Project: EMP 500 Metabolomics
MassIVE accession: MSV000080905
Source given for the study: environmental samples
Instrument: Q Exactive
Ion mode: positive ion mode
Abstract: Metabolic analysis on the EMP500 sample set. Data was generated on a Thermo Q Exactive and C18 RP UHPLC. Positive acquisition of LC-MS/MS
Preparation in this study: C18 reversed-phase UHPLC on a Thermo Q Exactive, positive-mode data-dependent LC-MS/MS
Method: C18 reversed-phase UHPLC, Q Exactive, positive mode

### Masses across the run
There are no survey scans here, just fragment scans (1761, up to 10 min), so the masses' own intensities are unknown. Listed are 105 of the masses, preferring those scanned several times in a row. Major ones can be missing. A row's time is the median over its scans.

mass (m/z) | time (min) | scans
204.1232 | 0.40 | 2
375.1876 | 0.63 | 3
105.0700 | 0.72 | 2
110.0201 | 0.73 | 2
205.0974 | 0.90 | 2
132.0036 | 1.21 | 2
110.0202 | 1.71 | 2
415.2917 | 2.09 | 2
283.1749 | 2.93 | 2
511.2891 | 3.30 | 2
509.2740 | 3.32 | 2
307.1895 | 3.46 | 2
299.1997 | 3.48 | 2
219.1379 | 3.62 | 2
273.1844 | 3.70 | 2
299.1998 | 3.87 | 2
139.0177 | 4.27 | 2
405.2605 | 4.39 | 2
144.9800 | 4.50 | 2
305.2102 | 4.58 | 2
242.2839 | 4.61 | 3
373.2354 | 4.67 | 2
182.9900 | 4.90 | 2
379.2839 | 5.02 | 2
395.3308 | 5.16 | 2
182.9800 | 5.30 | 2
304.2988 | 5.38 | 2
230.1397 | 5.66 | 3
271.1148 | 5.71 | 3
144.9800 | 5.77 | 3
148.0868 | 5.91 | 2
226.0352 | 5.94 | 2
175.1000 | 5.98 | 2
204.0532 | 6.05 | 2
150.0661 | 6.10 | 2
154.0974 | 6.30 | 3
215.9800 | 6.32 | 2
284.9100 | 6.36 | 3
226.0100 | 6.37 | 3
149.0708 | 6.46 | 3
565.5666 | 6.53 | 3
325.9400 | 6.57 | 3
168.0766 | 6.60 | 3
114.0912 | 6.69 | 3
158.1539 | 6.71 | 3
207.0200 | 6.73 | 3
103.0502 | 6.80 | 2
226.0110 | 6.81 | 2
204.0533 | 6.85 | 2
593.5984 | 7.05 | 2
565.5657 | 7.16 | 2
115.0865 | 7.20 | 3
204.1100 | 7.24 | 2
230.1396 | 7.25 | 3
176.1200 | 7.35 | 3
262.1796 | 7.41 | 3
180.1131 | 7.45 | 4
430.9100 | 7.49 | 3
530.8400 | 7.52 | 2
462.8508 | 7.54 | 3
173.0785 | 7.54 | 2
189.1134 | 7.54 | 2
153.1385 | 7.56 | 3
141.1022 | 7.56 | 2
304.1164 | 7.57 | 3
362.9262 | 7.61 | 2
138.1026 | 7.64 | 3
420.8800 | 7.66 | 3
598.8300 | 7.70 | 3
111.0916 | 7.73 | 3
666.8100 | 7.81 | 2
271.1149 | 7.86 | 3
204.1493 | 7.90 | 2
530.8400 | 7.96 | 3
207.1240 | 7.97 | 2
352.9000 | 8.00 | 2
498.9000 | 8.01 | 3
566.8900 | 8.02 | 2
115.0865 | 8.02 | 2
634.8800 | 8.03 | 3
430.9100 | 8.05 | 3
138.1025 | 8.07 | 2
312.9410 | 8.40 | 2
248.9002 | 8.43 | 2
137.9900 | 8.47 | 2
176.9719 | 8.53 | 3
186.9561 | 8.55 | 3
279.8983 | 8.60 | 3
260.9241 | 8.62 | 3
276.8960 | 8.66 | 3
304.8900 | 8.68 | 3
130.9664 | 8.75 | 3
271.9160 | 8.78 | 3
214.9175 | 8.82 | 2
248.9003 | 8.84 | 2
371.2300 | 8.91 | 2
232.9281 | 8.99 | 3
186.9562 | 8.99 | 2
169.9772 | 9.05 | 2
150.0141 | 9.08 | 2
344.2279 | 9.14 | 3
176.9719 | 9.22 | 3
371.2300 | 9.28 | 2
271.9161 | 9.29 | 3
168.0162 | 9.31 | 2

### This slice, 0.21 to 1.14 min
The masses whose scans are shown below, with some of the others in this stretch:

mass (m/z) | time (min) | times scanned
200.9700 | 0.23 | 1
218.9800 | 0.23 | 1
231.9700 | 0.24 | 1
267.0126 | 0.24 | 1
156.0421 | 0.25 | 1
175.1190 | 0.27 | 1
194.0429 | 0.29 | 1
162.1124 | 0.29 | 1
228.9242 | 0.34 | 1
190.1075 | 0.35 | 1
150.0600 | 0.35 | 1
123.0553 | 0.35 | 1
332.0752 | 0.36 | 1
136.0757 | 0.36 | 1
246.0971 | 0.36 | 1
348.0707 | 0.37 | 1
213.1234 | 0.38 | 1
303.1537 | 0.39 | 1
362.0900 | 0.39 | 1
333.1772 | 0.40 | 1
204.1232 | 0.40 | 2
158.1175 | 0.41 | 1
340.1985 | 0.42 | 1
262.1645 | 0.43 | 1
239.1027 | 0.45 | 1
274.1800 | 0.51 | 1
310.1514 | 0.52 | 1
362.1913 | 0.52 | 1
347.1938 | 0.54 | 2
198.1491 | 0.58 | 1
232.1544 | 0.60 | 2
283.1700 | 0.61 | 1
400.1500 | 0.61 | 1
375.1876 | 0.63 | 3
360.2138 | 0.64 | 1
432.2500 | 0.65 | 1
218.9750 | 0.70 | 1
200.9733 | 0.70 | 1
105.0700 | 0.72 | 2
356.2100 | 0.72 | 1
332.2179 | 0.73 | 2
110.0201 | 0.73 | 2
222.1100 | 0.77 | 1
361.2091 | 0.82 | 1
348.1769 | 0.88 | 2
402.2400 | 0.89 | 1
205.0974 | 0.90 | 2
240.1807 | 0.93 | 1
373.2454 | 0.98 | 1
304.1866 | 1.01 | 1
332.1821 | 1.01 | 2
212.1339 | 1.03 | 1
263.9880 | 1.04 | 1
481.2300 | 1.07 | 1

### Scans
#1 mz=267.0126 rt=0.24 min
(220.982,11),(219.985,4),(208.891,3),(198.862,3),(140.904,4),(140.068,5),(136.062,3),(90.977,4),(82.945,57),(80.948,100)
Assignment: Likely inorganic or metal-containing ion. (p = 0.80)

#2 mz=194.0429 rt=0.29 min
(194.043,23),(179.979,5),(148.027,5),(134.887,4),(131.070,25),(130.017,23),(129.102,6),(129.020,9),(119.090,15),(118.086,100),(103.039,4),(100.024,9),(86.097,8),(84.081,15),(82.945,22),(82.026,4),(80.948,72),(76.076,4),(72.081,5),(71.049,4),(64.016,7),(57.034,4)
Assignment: Ion formula probably C7H9NNaO4+. Another ion of the same compound would help confirm this. Some main peaks are unassigned, so the spectrum may be mixed.

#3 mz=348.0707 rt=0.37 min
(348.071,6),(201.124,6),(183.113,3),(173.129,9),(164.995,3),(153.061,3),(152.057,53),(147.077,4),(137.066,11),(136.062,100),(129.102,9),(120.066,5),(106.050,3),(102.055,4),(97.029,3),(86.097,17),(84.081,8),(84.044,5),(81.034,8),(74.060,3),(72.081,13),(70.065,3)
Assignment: Assigned ions: 152.057 C5H6N5O+, 136.062 C5H6N5+, 129.102 C6H13N2O+, 86.097 C5H12N+, 84.081 C5H10N+, 72.081 C4H10N+. [M+H]+ of C10H14N5O7P; probably 3'-AMP, Nc1ncnc2c1ncn2C1OC(CO)C(OP(=O)(O)O)C1O or a near isomer. (p = 0.84).
Candidates for C10H14N5O7P [M+H]+, with the chance of each: 0.42 3'-AMP, Nc1ncnc2c1ncn2C1OC(CO)C(OP(=O)(O)O)C1O; 0.14 2'-Adenylic acid, Nc1ncnc2c1ncn2C1OC(CO)C(O)C1OP(=O)(O)O; 0.05 adenosine 5'-monophosphate, Nc1ncnc2c1ncn2C1OC(COP(=O)(O)O)C(O)C1O; 0.39 other

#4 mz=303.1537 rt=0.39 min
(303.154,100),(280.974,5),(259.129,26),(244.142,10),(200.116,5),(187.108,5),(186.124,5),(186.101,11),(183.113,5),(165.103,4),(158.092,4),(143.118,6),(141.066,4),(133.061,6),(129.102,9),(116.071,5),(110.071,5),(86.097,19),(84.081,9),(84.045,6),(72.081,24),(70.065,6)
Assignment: C13H23N2O6+; most likely C13H22N2O6 as [M+H]+. No structure assigned. A better scan would help confirm this. (p = 0.73).
Candidates for C13H22N2O6 [M+H]+, with the chance of each: 0.28 CN=C1CC(O)(CO)CC(NC(C(=O)O)C(C)O)=C1OC; 0.10 COC1=C(NCC(C)O)CC(O)(CO)CC1=NCC(=O)O; 0.07 Palythinol, COC1=C(NC(C)CO)CC(O)(CO)CC1=NCC(=O)O; 0.55 other

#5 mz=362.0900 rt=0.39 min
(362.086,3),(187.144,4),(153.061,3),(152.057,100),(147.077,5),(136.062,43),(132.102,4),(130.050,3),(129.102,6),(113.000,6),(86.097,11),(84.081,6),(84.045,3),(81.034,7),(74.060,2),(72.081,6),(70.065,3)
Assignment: Low-mass fragments fit 86.097 C5H12N+, 84.081 C5H10N+, 72.081 C4H10N+.

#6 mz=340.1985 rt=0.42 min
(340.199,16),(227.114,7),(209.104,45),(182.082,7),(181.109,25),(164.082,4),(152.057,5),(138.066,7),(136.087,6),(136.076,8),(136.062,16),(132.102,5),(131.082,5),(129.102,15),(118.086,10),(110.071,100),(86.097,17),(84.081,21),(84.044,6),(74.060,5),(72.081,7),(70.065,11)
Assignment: Fragments: 209.104 C9H13N4O2+, 181.109 C8H13N4O+, 136.062 C5H6N5+, 110.071 C5H8N3+, 86.097 C5H12N+, 84.081 C5H10N+. C15H26N5O4+; most likely C15H25N5O4 as [M+H]+. No structure assigned. (p = 0.93).
Candidates for C15H25N5O4 [M+H]+, with the chance of each: 0.09 CCC(C)C(NC(=O)C(Cc1cnc[nH]1)NC(=O)C(C)N)C(=O)O; 0.04 CC(C)CC(NC(=O)C(Cc1cnc[nH]1)NC(=O)C(C)N)C(=O)O; 0.87 other

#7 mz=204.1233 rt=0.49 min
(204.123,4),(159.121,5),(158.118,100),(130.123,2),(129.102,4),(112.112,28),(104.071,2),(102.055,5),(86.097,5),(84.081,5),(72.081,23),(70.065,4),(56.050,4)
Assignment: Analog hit: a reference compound | CC(C)CC(NC(Cc1ccccc1)C(=O)O)C(=O)O | [M+H]+ | delta -76.0313 | -C6H4. Ion C9H18NO4+, neutral C9H17NO4. The link is tentative.

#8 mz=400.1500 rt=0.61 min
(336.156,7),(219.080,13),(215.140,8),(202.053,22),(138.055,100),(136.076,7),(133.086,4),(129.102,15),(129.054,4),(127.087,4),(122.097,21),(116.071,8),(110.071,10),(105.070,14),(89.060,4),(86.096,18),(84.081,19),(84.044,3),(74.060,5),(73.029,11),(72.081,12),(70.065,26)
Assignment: Ranked ion formulas (unconfirmed): C20H22N3O6+ 0.51. Top candidate: [M+H]+ of C20H21N3O6. Low-mass fragments fit 122.097 C8H12N+, 105.070 C8H9+, 86.096 C5H12N+, 84.081 C5H10N+, 70.065 C4H8N+. Commonly read as 86.096 (leucine or isoleucine immonium), 84.081 (lysine or pipecolate immonium), 70.065 (proline immonium), though other structures fit.

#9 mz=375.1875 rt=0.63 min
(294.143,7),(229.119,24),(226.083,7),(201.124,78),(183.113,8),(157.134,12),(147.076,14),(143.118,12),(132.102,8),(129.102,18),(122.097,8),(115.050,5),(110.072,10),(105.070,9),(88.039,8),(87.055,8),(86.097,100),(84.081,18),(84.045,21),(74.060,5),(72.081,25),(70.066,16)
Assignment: Peaks explained: 229.119 C10H17N2O4+, 201.124 C9H17N2O3+, 86.097 C5H12N+, 84.081 C5H10N+, 84.045 C4H6NO+, 72.081 C4H10N+. C15H27N4O7+; most likely C15H26N4O7 as [M+H]+. No structure assigned. (p = 0.92)

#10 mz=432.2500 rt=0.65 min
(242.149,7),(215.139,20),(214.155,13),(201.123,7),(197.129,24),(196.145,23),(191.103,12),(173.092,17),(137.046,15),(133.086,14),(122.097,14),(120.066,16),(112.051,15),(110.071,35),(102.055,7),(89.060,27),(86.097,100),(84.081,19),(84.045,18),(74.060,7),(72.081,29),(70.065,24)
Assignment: Ranked ion formulas (unconfirmed): C23H34N3O5+ 0.39. Low-mass fragments fit 89.060 C4H9O2+, 86.097 C5H12N+, 84.081 C5H10N+, 72.081 C4H10N+, 70.065 C4H8N+. Commonly read as 89.060 (polyethylene glycol unit), 86.097 (leucine or isoleucine immonium), 84.081 (lysine or pipecolate immonium), though other structures fit.

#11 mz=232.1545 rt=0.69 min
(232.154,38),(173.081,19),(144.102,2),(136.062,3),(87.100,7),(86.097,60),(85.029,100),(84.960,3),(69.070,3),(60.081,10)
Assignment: [M+H]+ of CAR 4:0, C11H21NO4 (rule-based lipid annotation).

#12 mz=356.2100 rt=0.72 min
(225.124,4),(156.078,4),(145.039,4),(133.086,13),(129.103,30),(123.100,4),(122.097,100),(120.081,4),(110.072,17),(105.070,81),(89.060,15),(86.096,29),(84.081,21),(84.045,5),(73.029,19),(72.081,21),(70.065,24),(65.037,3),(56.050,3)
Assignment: Low-mass fragments fit 122.097 C8H12N+, 105.070 C8H9+, 86.096 C5H12N+, 72.081 C4H10N+, 70.065 C4H8N+. Commonly read as 86.096 (leucine or isoleucine immonium), 70.065 (proline immonium), though other structures fit.

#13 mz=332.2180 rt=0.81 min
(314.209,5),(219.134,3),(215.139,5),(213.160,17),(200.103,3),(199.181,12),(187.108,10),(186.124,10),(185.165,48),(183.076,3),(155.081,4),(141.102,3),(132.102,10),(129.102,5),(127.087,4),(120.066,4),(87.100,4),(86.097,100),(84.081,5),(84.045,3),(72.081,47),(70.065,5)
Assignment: Fragments: 185.165 C10H21N2O+, 86.097 C5H12N+, 72.081 C4H10N+. C15H30N3O5+; most likely C15H29N3O5 as [M+H]+. No structure assigned. (p = 0.98).
Candidates for C15H29N3O5 [M+H]+, with the chance of each: 0.09 Leu-Val-Thr, CC(C)CC(N)C(=O)NC(C(=O)NC(C(=O)O)C(C)O)C(C)C; 0.03 Ile-Val-Thr, CCC(C)C(N)C(=O)NC(C(=O)NC(C(=O)O)C(C)O)C(C)C; 0.88 other

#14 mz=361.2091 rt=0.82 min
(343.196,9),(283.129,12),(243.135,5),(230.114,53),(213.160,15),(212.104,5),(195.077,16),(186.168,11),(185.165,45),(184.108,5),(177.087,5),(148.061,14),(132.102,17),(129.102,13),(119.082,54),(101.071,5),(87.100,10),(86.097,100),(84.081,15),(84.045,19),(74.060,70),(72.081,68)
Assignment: Peaks explained: 119.082 C4H11N2O2+, 86.097 C5H12N+, 74.060 C3H8NO+, 72.081 C4H10N+. C15H29N4O6+; most likely C15H28N4O6 as [M+H]+. No structure assigned. (p = 0.96)

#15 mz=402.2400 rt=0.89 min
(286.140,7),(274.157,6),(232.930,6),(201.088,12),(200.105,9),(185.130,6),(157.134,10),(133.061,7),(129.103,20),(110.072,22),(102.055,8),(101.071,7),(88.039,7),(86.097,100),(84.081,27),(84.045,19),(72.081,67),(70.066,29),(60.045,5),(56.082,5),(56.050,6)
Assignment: Low-mass fragments fit 86.097 C5H12N+, 84.081 C5H10N+, 84.045 C4H6NO+, 72.081 C4H10N+, 70.066 C4H8N+. Commonly read as 86.097 (leucine or isoleucine immonium), 84.081 (lysine or pipecolate immonium), 84.045 (glutamate or glutamine fragment), though other structures fit.

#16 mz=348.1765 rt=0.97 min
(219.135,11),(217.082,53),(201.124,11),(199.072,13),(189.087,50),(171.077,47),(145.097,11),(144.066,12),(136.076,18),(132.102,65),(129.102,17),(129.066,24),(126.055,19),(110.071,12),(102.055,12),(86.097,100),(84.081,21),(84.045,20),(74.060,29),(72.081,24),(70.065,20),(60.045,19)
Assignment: C14H26N3O7+; most likely C14H25N3O7 as [M+H]+. No structure assigned. (p = 0.98)

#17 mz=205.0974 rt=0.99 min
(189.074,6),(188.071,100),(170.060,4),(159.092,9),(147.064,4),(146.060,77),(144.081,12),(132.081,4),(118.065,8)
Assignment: Fragment formulas: 188.071 C11H10NO2+, 146.060 C9H8NO+, 144.081 C10H10N+. Neutral formula C11H12N2O2 ([M+H]+); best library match Tryptophan, SMILES [nH]1cc(CC(N)C(=O)O)c2ccccc12. Could also be O=C(O)CNCc1c[nH]c2ccccc12.

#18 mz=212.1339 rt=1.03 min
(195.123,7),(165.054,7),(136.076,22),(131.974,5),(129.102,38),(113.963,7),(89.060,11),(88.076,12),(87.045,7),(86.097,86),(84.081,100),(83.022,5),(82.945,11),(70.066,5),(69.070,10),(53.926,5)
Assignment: No annotation.

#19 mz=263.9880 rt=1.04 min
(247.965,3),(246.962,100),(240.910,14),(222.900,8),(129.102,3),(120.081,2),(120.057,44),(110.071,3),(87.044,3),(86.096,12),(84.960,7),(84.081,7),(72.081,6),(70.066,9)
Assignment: Losses from the precursor: NH3 to 246.962.

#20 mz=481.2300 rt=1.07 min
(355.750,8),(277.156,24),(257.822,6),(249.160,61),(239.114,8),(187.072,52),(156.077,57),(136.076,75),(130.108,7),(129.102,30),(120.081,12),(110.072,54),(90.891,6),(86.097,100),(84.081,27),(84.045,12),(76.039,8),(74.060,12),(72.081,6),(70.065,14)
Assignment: C22H33N4O8+; most likely C22H32N4O8 as [M+H]+. No structure assigned. (p = 0.85). Class: Polypeptides.
Candidates for C22H32N4O8 [M+H]+, with the chance of each: 0.12 CC(C)CC(N)C(=O)NCC(=O)NC(CCC(=O)O)C(=O)NC(Cc1ccc(O)cc1)C(=O)O (in silico); 0.04 CCC(C)C(N)C(=O)NCC(=O)NC(CCC(=O)O)C(=O)NC(Cc1ccc(O)cc1)C(=O)O (in silico); 0.84 other

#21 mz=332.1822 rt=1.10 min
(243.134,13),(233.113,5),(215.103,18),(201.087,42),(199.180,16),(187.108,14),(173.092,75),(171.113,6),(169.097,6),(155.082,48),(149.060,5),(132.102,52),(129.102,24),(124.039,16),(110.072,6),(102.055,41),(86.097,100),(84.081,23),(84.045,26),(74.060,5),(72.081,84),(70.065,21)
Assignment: C14H26N3O6+; most likely C14H25N3O6 as [M+H]+. No structure assigned. (p = 0.98)

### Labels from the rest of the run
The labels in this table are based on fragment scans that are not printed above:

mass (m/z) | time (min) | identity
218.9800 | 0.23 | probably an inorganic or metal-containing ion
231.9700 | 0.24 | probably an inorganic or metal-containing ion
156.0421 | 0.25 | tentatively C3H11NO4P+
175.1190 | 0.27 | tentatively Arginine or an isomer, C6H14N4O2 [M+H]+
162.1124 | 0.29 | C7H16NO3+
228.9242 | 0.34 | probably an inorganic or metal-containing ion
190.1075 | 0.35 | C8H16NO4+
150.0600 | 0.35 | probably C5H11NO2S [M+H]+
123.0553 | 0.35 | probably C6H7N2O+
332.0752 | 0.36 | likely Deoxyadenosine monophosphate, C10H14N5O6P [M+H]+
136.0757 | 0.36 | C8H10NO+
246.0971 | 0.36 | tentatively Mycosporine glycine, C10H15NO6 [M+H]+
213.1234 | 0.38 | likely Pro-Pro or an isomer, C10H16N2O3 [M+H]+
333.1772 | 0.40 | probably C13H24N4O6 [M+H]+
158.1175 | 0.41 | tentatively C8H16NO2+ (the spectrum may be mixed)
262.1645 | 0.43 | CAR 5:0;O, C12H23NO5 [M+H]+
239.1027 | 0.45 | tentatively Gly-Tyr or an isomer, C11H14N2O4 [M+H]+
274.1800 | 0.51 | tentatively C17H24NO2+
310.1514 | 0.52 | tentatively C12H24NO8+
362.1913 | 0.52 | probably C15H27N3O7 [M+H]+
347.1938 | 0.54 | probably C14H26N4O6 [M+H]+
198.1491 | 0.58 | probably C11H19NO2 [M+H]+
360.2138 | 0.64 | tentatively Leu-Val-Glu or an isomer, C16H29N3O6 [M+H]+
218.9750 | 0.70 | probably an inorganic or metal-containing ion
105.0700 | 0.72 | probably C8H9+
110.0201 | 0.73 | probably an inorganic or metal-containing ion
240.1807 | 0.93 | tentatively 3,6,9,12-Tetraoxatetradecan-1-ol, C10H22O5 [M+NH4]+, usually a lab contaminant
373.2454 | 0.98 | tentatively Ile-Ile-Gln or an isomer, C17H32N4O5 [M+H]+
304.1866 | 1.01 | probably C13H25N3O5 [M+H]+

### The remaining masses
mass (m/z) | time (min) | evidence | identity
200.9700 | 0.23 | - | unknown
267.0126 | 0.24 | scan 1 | probably an inorganic or metal-containing ion
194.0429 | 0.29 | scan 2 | tentatively C7H9NNaO4+ (the spectrum may be mixed)
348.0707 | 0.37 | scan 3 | likely 3'-AMP or an isomer, C10H14N5O7P [M+H]+
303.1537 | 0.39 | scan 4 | probably C13H22N2O6 [M+H]+
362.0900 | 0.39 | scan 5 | unknown
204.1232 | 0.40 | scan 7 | probably C9H17NO4 [M+H]+
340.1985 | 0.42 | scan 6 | probably C15H25N5O4 [M+H]+
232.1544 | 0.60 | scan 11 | CAR 4:0, C11H21NO4 [M+H]+
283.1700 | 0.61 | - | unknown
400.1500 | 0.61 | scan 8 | unknown
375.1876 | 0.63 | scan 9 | probably C15H26N4O7 [M+H]+
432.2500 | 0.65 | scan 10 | unknown
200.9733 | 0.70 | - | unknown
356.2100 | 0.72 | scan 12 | unknown
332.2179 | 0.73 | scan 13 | probably C15H29N3O5 [M+H]+
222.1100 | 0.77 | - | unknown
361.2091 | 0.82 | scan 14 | probably C15H28N4O6 [M+H]+
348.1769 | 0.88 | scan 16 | probably C14H25N3O7 [M+H]+
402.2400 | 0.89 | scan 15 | unknown
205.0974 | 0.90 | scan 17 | putatively Tryptophan or an isomer, C11H12N2O2 [M+H]+
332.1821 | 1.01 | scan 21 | probably C14H25N3O6 [M+H]+
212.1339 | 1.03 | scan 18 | unknown
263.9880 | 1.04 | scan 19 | unknown
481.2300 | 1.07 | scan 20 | probably C22H32N4O8 [M+H]+